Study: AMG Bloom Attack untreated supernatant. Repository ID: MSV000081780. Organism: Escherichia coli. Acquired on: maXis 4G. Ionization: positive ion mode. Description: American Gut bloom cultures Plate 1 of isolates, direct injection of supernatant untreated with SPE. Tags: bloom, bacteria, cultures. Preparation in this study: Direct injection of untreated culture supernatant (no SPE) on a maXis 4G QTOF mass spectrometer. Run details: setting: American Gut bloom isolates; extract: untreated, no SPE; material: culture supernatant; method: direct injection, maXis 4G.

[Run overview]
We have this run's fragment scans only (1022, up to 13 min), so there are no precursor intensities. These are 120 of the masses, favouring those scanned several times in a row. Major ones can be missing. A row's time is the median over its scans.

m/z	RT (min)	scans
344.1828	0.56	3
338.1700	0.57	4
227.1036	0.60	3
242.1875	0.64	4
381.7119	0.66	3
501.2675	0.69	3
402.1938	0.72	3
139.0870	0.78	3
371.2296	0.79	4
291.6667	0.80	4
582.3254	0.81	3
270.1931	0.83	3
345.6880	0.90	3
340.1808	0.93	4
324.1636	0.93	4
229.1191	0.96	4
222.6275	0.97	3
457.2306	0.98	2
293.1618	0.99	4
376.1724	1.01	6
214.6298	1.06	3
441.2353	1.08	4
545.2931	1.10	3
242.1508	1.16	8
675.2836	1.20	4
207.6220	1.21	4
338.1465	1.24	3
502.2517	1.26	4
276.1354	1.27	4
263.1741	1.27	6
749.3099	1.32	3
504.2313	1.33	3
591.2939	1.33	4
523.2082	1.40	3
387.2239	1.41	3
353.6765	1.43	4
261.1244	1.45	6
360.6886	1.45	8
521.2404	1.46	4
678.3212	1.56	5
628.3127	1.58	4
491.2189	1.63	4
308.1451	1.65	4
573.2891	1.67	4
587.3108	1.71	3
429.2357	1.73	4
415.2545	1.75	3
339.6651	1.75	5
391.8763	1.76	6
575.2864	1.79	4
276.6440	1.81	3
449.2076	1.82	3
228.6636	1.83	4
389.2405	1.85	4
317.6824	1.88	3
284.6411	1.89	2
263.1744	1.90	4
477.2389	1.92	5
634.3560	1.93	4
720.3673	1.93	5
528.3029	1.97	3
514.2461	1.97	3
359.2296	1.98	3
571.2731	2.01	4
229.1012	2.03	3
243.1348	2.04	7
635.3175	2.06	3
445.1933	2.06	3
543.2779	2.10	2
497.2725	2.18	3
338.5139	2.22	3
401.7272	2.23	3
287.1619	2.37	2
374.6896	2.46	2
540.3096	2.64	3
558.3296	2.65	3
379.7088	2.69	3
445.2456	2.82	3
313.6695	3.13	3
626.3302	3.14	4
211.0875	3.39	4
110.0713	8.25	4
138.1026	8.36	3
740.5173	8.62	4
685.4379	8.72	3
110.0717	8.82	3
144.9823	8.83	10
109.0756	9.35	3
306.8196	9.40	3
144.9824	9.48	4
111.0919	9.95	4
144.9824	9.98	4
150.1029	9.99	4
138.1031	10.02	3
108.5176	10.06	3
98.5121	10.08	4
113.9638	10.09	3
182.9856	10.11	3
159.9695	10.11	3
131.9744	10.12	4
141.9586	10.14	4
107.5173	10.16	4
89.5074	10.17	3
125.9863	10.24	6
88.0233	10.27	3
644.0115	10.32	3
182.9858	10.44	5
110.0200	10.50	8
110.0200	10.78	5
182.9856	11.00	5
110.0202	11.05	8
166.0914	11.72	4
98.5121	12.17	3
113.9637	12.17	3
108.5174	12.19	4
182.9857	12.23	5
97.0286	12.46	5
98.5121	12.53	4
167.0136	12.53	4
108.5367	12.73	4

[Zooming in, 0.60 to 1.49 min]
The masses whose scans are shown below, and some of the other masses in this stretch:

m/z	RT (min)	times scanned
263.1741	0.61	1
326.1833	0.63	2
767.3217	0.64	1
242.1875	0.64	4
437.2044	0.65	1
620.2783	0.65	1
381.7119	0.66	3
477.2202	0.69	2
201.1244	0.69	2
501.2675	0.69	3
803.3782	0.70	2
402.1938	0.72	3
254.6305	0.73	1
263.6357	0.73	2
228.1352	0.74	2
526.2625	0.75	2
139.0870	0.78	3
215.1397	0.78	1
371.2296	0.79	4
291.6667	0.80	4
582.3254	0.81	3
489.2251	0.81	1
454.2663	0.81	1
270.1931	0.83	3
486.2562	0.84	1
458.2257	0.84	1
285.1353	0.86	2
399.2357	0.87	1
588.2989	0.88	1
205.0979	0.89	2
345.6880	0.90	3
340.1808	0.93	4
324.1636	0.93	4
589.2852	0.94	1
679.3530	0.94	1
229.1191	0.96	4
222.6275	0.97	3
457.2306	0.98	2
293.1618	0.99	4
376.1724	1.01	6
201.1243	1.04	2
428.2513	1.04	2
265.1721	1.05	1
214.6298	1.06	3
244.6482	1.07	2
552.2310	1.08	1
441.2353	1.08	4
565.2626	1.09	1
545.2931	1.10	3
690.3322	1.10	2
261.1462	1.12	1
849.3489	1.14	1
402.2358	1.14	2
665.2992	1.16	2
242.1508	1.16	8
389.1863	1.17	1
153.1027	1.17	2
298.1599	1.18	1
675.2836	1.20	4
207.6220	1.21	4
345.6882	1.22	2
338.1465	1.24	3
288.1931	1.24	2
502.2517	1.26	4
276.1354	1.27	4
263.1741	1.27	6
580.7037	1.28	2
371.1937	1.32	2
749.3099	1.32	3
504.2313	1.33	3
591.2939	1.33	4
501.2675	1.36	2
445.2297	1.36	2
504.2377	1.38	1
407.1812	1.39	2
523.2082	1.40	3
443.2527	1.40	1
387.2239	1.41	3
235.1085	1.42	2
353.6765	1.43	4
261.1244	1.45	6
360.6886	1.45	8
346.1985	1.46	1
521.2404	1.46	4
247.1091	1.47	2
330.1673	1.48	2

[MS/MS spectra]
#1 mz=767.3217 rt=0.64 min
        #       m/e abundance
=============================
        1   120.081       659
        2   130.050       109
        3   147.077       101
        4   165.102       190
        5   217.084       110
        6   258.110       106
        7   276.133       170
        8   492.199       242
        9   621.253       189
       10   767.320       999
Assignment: C32H47N8O14+; most likely C32H46N8O14 as [M+H]+. No structure assigned. (p = 0.92). Class: Polypeptides.
Ranked candidates for C32H46N8O14 [M+H]+:
NC(=O)CCC(NC(=O)C(CCC(=O)O)NC(=O)C(CCC(=O)O)NC(=O)C(CO)NC(=O)C(CCC(N)=O)NC(=O)C(N)Cc1ccccc1)C(=O)O (0.48)
other (0.52)
Peaks:
767.320: C32H47N8O14+ precursor
217.084: C9H9N6O+
165.102: C9H13N2O+
147.077: C5H11N2O3+
130.050: C5H8NO3+
120.081: C8H10N+

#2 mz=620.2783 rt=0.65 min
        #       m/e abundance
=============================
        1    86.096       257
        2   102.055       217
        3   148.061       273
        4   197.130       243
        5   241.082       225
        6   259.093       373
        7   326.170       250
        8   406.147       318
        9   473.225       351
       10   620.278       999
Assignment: C25H42N5O13+; most likely C25H41N5O13 as [M+H]+. No structure assigned. (p = 0.96). Class: Polypeptides.
Peaks:
620.278: C25H42N5O13+ precursor
406.147: C15H24N3O10+
326.170: C15H24N3O5+
259.093: C10H15N2O6+
241.082: C10H13N2O5+
102.055: C4H8NO2+
86.096: C5H12N+

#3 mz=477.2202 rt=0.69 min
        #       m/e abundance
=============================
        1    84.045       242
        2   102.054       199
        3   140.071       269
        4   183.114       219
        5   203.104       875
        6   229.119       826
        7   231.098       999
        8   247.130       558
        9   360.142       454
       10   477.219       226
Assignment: C19H33N4O10+; most likely C19H32N4O10 as [M+H]+. No structure assigned. (p = 0.96). Class: Polypeptides.
Ranked candidates for C19H32N4O10 [M+H]+:
CC(C)C(NC(=O)C(CCC(=O)O)NC(=O)C(CCC(=O)O)NC(=O)C(N)C(C)O)C(=O)O (in silico) (0.16)
other (0.84)
Peaks:
477.219: C19H33N4O10+ precursor
247.130: C10H19N2O5+
231.098: C9H15N2O5+
229.119: C10H17N2O4+
203.104: C8H15N2O4+
183.114: C9H15N2O2+
140.071: C7H10NO2+
102.054: C4H8NO2+
84.045: C4H6NO+

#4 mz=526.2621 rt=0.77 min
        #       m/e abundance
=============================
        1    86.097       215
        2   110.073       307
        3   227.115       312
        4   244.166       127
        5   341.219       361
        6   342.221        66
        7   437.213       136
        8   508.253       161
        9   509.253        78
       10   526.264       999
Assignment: C22H36N7O8+; most likely C22H35N7O8 as [M+H]+. No structure assigned. This scan alone may not settle the call. (p = 0.92).
Ranked candidates for C22H35N7O8 [M+H]+:
CCC(C)C(NC(=O)CNC(=O)C(N)CCC(=O)O)C(=O)NC(Cc1cnc[nH]1)C(=O)NC(C)C(=O)O (in silico) (0.12)
CC(C)CC(NC(=O)CNC(=O)C(N)CCC(=O)O)C(=O)NC(Cc1cnc[nH]1)C(=O)NC(C)C(=O)O (0.07)
other (0.81)
Peaks:
526.264: C22H36N7O8+ precursor
508.253: C22H34N7O7+
437.213: C19H29N6O6+
244.166: C11H22N3O3+
227.115: C9H15N4O3+
86.097: C5H12N+

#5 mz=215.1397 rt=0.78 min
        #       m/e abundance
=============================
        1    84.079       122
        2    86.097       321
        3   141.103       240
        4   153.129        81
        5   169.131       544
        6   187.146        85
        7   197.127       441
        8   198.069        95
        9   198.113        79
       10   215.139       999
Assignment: The ion is C10H19N2O3+. May be an in-source fragment.

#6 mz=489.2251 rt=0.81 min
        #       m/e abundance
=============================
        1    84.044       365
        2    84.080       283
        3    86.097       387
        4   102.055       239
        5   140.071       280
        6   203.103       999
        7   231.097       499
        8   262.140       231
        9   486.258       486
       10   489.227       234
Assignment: Low-mass fragments fit 140.071 C7H10NO2+, 102.055 C4H8NO2+, 86.097 C5H12N+, 84.080 C5H10N+, 84.044 C4H6NO+. Possible markers: 86.097 (leucine or isoleucine immonium), 84.080 (lysine or pipecolate immonium), 84.044 (glutamate or glutamine fragment).

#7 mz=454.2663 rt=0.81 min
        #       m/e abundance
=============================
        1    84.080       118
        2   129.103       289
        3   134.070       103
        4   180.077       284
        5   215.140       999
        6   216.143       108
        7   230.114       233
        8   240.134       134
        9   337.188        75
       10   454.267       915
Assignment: C21H36N5O6+; most likely C21H35N5O6 as [M+H]+. No structure assigned. This scan alone may not settle the call. (p = 0.71).
Peaks:
454.267: C21H36N5O6+ precursor
337.188: C16H25N4O4+
240.134: C11H18N3O3+
230.114: C9H16N3O4+
215.140: C10H19N2O3+
180.077: C8H10N3O2+
134.070: C7H8N3+
129.103: C6H13N2O+
84.080: C5H10N+

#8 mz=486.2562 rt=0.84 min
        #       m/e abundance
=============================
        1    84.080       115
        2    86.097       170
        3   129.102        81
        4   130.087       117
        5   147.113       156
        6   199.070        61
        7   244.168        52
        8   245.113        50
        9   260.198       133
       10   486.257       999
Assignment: Best ion formula, uncertain: C21H36N5O8+. (p = 0.78).
Peaks:
486.257: C21H36N5O8+ precursor
260.198: C12H26N3O3+
245.113: C10H17N2O5+
147.113: C6H15N2O2+
130.087: C6H12NO2+
129.102: C6H13N2O+
86.097: C5H12N+
84.080: C5H10N+

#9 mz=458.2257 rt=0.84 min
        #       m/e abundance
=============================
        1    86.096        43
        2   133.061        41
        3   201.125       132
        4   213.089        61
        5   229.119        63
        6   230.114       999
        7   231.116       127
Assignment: C19H32N5O8+; most likely C19H31N5O8 as [M+H]+. No structure assigned. (p = 0.96).
Ranked candidates for C19H31N5O8 [M+H]+:
CC(C)C(NC(=O)C(N)CCC(=O)O)C(=O)N1CCCC1C(=O)NC(CC(N)=O)C(=O)O (in silico) (0.19)
other (0.81)
Peaks:
230.114: C9H16N3O4+
229.119: C10H17N2O4+
201.125: C12H15N3+•
133.061: C4H9N2O3+
86.096: C5H12N+

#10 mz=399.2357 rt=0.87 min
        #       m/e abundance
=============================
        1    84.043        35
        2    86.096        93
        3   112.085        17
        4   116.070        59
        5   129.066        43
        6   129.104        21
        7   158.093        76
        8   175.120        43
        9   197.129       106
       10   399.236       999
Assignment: C17H31N6O5+; most likely C17H30N6O5 as [M+H]+. No structure assigned. (p = 0.94). Class: Polypeptides.
Ranked candidates for C17H30N6O5 [M+H]+:
CC(C)CC(NC(=O)C1CCC(=O)N1)C(=O)NC(CCCN=C(N)N)C(=O)O (0.13)
Pyroglutamylisoleucylarginine, CCC(C)C(NC(=O)C1CCC(=O)N1)C(=O)NC(CCCN=C(N)N)C(=O)O (0.08)
other (0.79)
Peaks:
399.236: C17H31N6O5+ precursor
197.129: C10H17N2O2+
158.093: C6H12N3O2+
129.066: C5H9N2O2+
86.096: C5H12N+

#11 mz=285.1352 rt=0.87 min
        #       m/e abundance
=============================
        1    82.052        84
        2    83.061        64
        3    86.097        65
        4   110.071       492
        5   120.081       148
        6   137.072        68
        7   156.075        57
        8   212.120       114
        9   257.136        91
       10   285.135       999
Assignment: Best ion formula, uncertain: C15H17N4O2+. (p = 0.60). Class: Carboxylic acids and derivatives.
Ranked candidates for C15H16N4O2 [M+H]+:
CYCLO(-HIS-PHE), O=C1NC(Cc2cnc[nH]2)C(=O)NC1Cc1ccccc1 (0.38)
other (0.62)
Peaks:
285.135: C15H17N4O2+ precursor
137.072: C7H9N2O+
120.081: C8H10N+
110.071: C5H8N3+
86.097: C5H12N+
83.061: C4H7N2+

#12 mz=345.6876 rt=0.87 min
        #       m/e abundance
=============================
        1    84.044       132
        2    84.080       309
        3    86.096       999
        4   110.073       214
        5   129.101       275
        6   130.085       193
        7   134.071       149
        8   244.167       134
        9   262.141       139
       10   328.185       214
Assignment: Low-mass fragments fit 86.096 C5H12N+, 84.080 C5H10N+, 84.044 C4H6NO+. Possible markers: 86.096 (leucine or isoleucine immonium), 84.080 (lysine or pipecolate immonium).

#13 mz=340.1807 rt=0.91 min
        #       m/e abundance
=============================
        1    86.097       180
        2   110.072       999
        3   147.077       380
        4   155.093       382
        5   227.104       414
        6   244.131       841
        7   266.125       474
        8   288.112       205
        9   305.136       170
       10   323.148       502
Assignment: Low-mass fragments fit 86.097 C5H12N+. Possible markers: 86.097 (leucine or isoleucine immonium).

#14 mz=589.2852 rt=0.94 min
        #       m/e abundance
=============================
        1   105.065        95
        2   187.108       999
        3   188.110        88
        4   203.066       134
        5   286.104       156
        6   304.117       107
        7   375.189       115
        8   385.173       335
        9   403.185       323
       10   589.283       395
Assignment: C24H41N6O11+; most likely C24H40N6O11 as [M+H]+. No structure assigned. (p = 0.90). Class: Carboxylic acids and derivatives.
Ranked candidates for C24H40N6O11 [M+H]+:
CC(NC(=O)C1CCCN1C(=O)C(NC(=O)C(NC(=O)C(CC(=O)O)NC(=O)C(N)CO)C(C)O)C(C)C)C(=O)O (in silico) (0.11)
other (0.89)
Peaks:
589.283: C24H41N6O11+ precursor
385.173: C16H25N4O7+
304.117: C16H18NO5+
286.104: C11H16N3O6+
187.108: C8H15N2O3+
105.065: C3H9N2O2+

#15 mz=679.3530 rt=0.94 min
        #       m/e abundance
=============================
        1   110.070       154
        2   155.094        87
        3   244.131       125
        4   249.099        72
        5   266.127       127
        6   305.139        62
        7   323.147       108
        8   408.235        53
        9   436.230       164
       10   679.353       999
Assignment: C29H47N10O9+; most likely C29H46N10O9 as [M+H]+. No structure assigned. (p = 0.97).
Ranked candidates for C29H46N10O9 [M+H]+:
CC(C)CC(NC(=O)CNC(=O)C(CCC(N)=O)NC(=O)C(N)Cc1cnc[nH]1)C(=O)N1CCCC1C(=O)NC(CCC(N)=O)C(=O)O (0.19)
CCC(C)C(NC(=O)CNC(=O)C(CCC(N)=O)NC(=O)C(N)Cc1cnc[nH]1)C(=O)N1CCCC1C(=O)NC(CCC(N)=O)C(=O)O (in silico) (0.05)
other (0.76)
Peaks:
679.353: C29H47N10O9+ precursor
249.099: C11H13N4O3+
110.070: C5H8N3+

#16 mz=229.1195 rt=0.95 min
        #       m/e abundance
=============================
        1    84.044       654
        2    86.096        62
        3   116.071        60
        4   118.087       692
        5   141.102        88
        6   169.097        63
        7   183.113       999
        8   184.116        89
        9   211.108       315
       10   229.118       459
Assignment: Level 3: C10H16N2O4 | [M+H]+ | Pyroglutamylvaline or isomer | CC(C)C(NC(=O)C1CCC(=O)N1)C(=O)O.
Peaks:
229.118: C10H17N2O4+ precursor
211.108: C10H15N2O3+
183.113: C9H15N2O2+
118.087: C5H12NO2+
116.071: C5H10NO2+
86.096: C5H12N+
84.044: C4H6NO+

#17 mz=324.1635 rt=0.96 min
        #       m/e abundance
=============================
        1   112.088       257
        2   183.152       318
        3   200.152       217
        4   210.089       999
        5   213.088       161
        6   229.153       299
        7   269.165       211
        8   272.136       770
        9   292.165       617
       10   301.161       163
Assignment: No confident match or formula.

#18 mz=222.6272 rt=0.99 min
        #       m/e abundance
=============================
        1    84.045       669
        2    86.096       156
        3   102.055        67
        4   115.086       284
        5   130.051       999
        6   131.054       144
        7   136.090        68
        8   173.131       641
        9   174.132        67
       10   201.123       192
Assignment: Not annotated.

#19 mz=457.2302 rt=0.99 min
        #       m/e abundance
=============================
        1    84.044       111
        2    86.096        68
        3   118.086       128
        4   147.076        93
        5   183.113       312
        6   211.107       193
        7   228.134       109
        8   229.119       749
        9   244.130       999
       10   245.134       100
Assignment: Comes out with scan 16, and the two masses fit one molecule, C10H16N2O4, as [M+H]+ there and [2M+H]+ here. Tentatively Pyroglutamylvaline, CC(C)C(NC(=O)C1CCC(=O)N1)C(=O)O or a related isomer (C10H16N2O4, [2M+H]+). (p = 0.51). Class: Carboxylic acids and derivatives. This ion alone may not settle the call.
Peaks:
244.130: C10H18N3O4+
229.119: C10H17N2O4+
228.134: C10H18N3O3+
211.107: C10H15N2O3+
183.113: C9H15N2O2+
147.076: C5H11N2O3+
118.086: C5H12NO2+
86.096: C5H12N+
84.044: C4H6NO+

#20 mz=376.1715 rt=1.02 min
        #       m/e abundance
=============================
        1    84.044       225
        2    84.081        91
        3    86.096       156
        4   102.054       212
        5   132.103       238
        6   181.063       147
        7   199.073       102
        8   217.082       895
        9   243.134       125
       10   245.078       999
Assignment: Tentatively Asp-Ile-Glu, CCC(C)C(NC(=O)C(N)CC(=O)O)C(=O)NC(CCC(=O)O)C(=O)O or a related isomer (C15H25N3O8, [M+H]+). (p = 0.50). Class: Polypeptides.
Peaks:
245.078: C9H13N2O6+
243.134: C11H19N2O4+
217.082: C8H13N2O5+
199.073: C11H9N3O+•
181.063: C11H7N3+•
132.103: C6H14NO2+
102.054: C4H8NO2+
86.096: C5H12N+
84.081: C5H10N+
84.044: C4H6NO+

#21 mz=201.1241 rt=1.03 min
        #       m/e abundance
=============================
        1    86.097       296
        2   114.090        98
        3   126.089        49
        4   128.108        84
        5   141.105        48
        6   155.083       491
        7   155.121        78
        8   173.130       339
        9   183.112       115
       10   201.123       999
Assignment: The ion is C9H17N2O3+. This scan alone may not settle the call.

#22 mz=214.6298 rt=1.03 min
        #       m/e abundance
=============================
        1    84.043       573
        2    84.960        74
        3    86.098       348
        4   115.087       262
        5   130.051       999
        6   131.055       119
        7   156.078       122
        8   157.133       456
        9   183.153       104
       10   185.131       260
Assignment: Not annotated.

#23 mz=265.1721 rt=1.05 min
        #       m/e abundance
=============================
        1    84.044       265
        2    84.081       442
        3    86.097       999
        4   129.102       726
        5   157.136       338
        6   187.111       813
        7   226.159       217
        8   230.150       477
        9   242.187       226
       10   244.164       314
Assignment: Low-mass fragments fit 86.097 C5H12N+, 84.081 C5H10N+. Possible markers: 86.097 (leucine or isoleucine immonium), 84.081 (lysine or pipecolate immonium).

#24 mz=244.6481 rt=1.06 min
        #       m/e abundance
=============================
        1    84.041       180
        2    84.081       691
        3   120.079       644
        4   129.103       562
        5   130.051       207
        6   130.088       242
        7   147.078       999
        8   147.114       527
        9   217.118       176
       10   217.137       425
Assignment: No confident match or formula.

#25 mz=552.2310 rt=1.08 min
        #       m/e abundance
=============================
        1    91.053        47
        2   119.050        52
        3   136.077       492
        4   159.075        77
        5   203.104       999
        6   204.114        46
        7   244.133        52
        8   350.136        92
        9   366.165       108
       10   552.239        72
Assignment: Tentatively CC(NC(=O)C(N)CC(=O)O)C(=O)NC(Cc1ccc(O)cc1)C(=O)N1CCCC1C(=O)NC(CO)C(=O)O or a related isomer (C24H33N5O10, [M+H]+). (p = 0.51). Class: Polypeptides.
Peaks:
366.165: C17H24N3O6+
350.136: C16H20N3O6+
244.133: C15H18NO2+
204.114: C11H14N3O+
203.104: C11H13N3O+•
136.077: C8H10NO+
119.050: C8H7O+

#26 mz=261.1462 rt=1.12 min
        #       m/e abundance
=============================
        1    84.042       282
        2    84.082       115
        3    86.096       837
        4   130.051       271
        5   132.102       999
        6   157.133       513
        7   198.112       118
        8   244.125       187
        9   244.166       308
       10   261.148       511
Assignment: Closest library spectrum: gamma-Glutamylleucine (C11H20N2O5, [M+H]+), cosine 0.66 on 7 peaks; too weak to name it. Ranked ion formulas (unconfirmed): C11H21N2O5+ 0.10. Mass differences fit C5H7NO3 to 132.102. Low-mass fragments fit 132.102 C6H14NO2+, 130.051 C5H8NO3+, 86.096 C5H12N+, 84.082 C5H10N+. Possible markers: 86.096 (leucine or isoleucine immonium).

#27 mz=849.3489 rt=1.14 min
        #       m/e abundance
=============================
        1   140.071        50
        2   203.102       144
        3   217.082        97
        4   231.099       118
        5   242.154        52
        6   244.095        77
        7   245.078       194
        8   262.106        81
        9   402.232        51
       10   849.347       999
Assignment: Unknown.

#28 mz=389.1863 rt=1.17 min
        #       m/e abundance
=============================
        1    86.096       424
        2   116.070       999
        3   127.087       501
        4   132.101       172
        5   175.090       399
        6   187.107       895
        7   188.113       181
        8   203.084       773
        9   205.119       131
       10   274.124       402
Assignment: C16H29N4O5S+; most likely C16H28N4O5S as [M+H]+. No structure assigned. (p = 0.95). Class: Polypeptides.
Ranked candidates for C16H28N4O5S [M+H]+:
CSCCC(NC(=O)C(C)N)C(=O)NC(C)C(=O)N1CCCC1C(=O)O (in silico) (0.22)
other (0.78)
Peaks:
205.119: C8H17N2O4+
203.084: C8H15N2O2S+
187.107: C8H15N2O3+
175.090: C7H15N2OS+
132.101: C6H14NO2+
127.087: C6H11N2O+
116.070: C5H10NO2+
86.096: C5H12N+

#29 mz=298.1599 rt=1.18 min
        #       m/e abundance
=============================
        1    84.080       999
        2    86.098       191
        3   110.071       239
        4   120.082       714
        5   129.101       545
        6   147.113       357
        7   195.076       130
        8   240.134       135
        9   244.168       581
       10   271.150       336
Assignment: Mass differences fit HCN to 271.150. Low-mass fragments fit 120.082 C8H10N+, 84.080 C5H10N+. Possible markers: 120.082 (phenylalanine immonium), 84.080 (lysine or pipecolate immonium).

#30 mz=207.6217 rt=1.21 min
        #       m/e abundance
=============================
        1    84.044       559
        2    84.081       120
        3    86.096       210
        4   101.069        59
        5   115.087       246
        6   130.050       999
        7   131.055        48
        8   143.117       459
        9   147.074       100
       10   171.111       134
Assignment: Unknown.

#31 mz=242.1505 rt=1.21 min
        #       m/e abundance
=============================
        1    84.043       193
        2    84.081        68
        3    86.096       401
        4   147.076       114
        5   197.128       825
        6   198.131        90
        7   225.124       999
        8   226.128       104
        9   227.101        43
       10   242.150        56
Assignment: Tentatively CC(C)CC1NC(=O)C(CCC(N)=O)NC1=O or a related isomer (C11H19N3O3, [M+H]+). (p = 0.59). Class: Carboxylic acids and derivatives.
Peaks:
242.150: C11H20N3O3+ precursor
225.124: C11H17N2O3+
197.128: C10H17N2O2+
147.076: C5H11N2O3+
86.096: C5H12N+
84.081: C5H10N+

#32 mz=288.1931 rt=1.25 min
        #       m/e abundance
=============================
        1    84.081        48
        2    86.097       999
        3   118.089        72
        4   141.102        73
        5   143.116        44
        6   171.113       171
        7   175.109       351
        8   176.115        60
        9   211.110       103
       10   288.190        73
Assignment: C13H26N3O4+; most likely C13H25N3O4 as [M+H]+. No structure assigned. This scan alone may not settle the call. (p = 0.83).
Ranked candidates for C13H25N3O4 [M+H]+:
Leu-Gly-Val, CC(C)CC(N)C(=O)NCC(=O)NC(C(=O)O)C(C)C (0.31)
Gly-Leu-Val, CC(C)CC(NC(=O)CN)C(=O)NC(C(=O)O)C(C)C (0.08)
Gly-Ile-Val, CCC(C)C(NC(=O)CN)C(=O)NC(C(=O)O)C(C)C (0.05)
Ile-Gly-Val, CCC(C)C(N)C(=O)NCC(=O)NC(C(=O)O)C(C)C (0.03)
other (0.53)
Peaks:
288.190: C13H26N3O4+ precursor
175.109: C7H15N2O3+
171.113: C8H15N2O2+
141.102: C7H13N2O+
86.097: C5H12N+
84.081: C5H10N+

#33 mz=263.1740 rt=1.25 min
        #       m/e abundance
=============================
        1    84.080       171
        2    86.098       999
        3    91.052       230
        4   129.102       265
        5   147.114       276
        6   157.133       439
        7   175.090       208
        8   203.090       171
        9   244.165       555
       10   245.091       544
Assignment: Low-mass fragments fit 84.080 C5H10N+. Possible markers: 84.080 (lysine or pipecolate immonium).

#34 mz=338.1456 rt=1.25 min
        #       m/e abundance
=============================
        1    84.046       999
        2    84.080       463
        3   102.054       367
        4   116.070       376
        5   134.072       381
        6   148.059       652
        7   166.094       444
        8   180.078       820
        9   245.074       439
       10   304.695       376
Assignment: Low-mass fragments fit 116.070 C5H10NO2+, 84.080 C5H10N+. Possible markers: 84.080 (lysine or pipecolate immonium).

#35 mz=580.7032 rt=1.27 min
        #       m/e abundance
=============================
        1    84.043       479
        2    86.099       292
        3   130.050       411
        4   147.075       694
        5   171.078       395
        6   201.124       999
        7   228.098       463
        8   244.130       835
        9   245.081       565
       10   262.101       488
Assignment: Low-mass fragments fit 130.050 C5H8NO3+.

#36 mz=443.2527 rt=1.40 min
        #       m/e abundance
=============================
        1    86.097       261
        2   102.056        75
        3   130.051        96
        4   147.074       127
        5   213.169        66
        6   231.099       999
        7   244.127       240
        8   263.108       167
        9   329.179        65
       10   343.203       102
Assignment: Low-mass fragments fit 130.051 C5H8NO3+, 102.056 C4H8NO2+, 86.097 C5H12N+. Possible markers: 86.097 (leucine or isoleucine immonium).

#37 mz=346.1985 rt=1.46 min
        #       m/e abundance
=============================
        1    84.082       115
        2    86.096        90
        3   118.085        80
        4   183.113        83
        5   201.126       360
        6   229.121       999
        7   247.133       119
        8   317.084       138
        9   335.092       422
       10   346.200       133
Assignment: Best ion formula, uncertain: C15H28N3O6+. This scan alone may not settle the call. (p = 0.74).
Ranked candidates for C15H27N3O6 [M+H]+:
Glu-Val-Val, CC(C)C(NC(=O)C(NC(=O)C(N)CCC(=O)O)C(C)C)C(=O)O (0.09)
Val-Glu-Val, CC(C)C(N)C(=O)NC(CCC(=O)O)C(=O)NC(C(=O)O)C(C)C (0.06)
Leu-Asp-Val, CC(C)CC(N)C(=O)NC(CC(=O)O)C(=O)NC(C(=O)O)C(C)C (0.06)
other (0.79)
Peaks:
346.200: C15H28N3O6+ precursor
247.133: C13H17N3O2+•
229.121: C13H15N3O+•
201.126: C12H15N3+•
183.113: C9H15N2O2+
86.096: C5H12N+
84.082: C5H10N+

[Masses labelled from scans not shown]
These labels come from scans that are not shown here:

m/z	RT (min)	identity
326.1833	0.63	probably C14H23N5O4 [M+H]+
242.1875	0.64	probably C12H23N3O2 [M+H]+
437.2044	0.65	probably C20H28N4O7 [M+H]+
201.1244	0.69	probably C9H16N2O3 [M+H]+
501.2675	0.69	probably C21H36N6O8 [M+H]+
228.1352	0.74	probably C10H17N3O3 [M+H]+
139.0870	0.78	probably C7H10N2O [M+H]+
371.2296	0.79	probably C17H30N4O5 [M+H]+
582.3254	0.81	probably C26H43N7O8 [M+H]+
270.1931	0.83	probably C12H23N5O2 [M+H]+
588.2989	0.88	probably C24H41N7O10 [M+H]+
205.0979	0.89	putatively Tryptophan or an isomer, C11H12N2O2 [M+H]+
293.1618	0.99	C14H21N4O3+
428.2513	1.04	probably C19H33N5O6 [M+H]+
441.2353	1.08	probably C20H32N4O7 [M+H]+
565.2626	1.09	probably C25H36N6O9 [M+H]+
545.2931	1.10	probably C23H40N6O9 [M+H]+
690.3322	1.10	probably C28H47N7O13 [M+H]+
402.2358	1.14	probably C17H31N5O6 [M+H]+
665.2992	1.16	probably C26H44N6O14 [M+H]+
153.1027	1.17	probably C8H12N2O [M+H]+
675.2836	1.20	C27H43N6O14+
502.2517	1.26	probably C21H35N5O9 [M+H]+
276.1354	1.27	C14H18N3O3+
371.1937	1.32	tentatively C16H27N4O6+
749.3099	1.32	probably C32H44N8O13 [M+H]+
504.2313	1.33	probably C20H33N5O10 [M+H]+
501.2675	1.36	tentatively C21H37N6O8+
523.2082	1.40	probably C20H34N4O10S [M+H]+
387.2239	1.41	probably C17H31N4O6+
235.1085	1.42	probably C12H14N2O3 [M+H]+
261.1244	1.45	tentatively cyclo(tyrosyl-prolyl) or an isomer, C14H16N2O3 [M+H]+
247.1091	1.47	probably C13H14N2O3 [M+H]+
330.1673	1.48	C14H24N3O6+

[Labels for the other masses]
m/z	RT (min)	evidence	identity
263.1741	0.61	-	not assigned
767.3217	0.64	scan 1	probably C32H46N8O14 [M+H]+
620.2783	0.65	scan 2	probably C25H41N5O13 [M+H]+
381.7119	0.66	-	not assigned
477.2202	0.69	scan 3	probably C19H32N4O10 [M+H]+
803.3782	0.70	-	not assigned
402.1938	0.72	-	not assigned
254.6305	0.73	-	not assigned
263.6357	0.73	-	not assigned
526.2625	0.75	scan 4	probably C22H35N7O8 [M+H]+
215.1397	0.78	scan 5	probably C10H19N2O3+
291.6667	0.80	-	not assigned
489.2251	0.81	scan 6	not assigned
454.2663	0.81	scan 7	probably C21H35N5O6 [M+H]+
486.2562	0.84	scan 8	tentatively C21H36N5O8+
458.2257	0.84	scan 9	probably C19H31N5O8 [M+H]+
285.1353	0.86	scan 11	tentatively C15H17N4O2+
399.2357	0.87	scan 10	probably C17H30N6O5 [M+H]+
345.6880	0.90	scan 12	not assigned
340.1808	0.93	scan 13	not assigned
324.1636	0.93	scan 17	not assigned
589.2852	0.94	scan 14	probably C24H40N6O11 [M+H]+
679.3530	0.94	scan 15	probably C29H46N10O9 [M+H]+
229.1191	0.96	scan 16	tentatively Pyroglutamylvaline or an isomer, C10H16N2O4 [M+H]+
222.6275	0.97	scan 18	not assigned
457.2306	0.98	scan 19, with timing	probably [2M+H]+ of the molecule that gives 229.1191 (tentatively Pyroglutamylvaline or an isomer)
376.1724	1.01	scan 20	tentatively Asp-Ile-Glu or an isomer, C15H25N3O8 [M+H]+
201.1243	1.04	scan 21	probably C9H17N2O3+
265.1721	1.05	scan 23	not assigned
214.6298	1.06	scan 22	not assigned
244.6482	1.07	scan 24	not assigned
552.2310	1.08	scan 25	tentatively CC(NC(=O)C(N)CC(=O)O)C(=O)NC(Cc1ccc(O)cc1)C(=O)N1CCCC1C(=O)NC(CO)C(=O)O or an isomer, C24H33N5O10 [M+H]+
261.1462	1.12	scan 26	not assigned
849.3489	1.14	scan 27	not assigned
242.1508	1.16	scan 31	tentatively CC(C)CC1NC(=O)C(CCC(N)=O)NC1=O or an isomer, C11H19N3O3 [M+H]+
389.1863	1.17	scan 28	probably C16H28N4O5S [M+H]+
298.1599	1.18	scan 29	not assigned
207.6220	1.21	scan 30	not assigned
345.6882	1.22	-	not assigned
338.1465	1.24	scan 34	not assigned
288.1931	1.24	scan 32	probably C13H25N3O4 [M+H]+
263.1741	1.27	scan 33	not assigned
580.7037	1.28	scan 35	not assigned
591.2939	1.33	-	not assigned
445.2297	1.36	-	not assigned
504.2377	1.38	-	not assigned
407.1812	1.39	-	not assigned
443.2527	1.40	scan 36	not assigned
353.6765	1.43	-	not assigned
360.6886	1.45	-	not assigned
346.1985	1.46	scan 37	tentatively C15H28N3O6+
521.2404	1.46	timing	probably [2M+H]+ of the molecule that gives 261.1244 (tentatively cyclo(tyrosyl-prolyl) or an isomer)

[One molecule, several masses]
- At 0.96 min, 2 masses probably come from one molecule, tentatively Pyroglutamylvaline or an isomer (C10H16N2O4): 229.1191 [M+H]+ and 457.2306 [2M+H]+.
- At 1.45 min, 2 masses probably come from one molecule, tentatively cyclo(tyrosyl-prolyl) or an isomer (C14H16N2O3): 261.1244 [M+H]+ and 521.2404 [2M+H]+.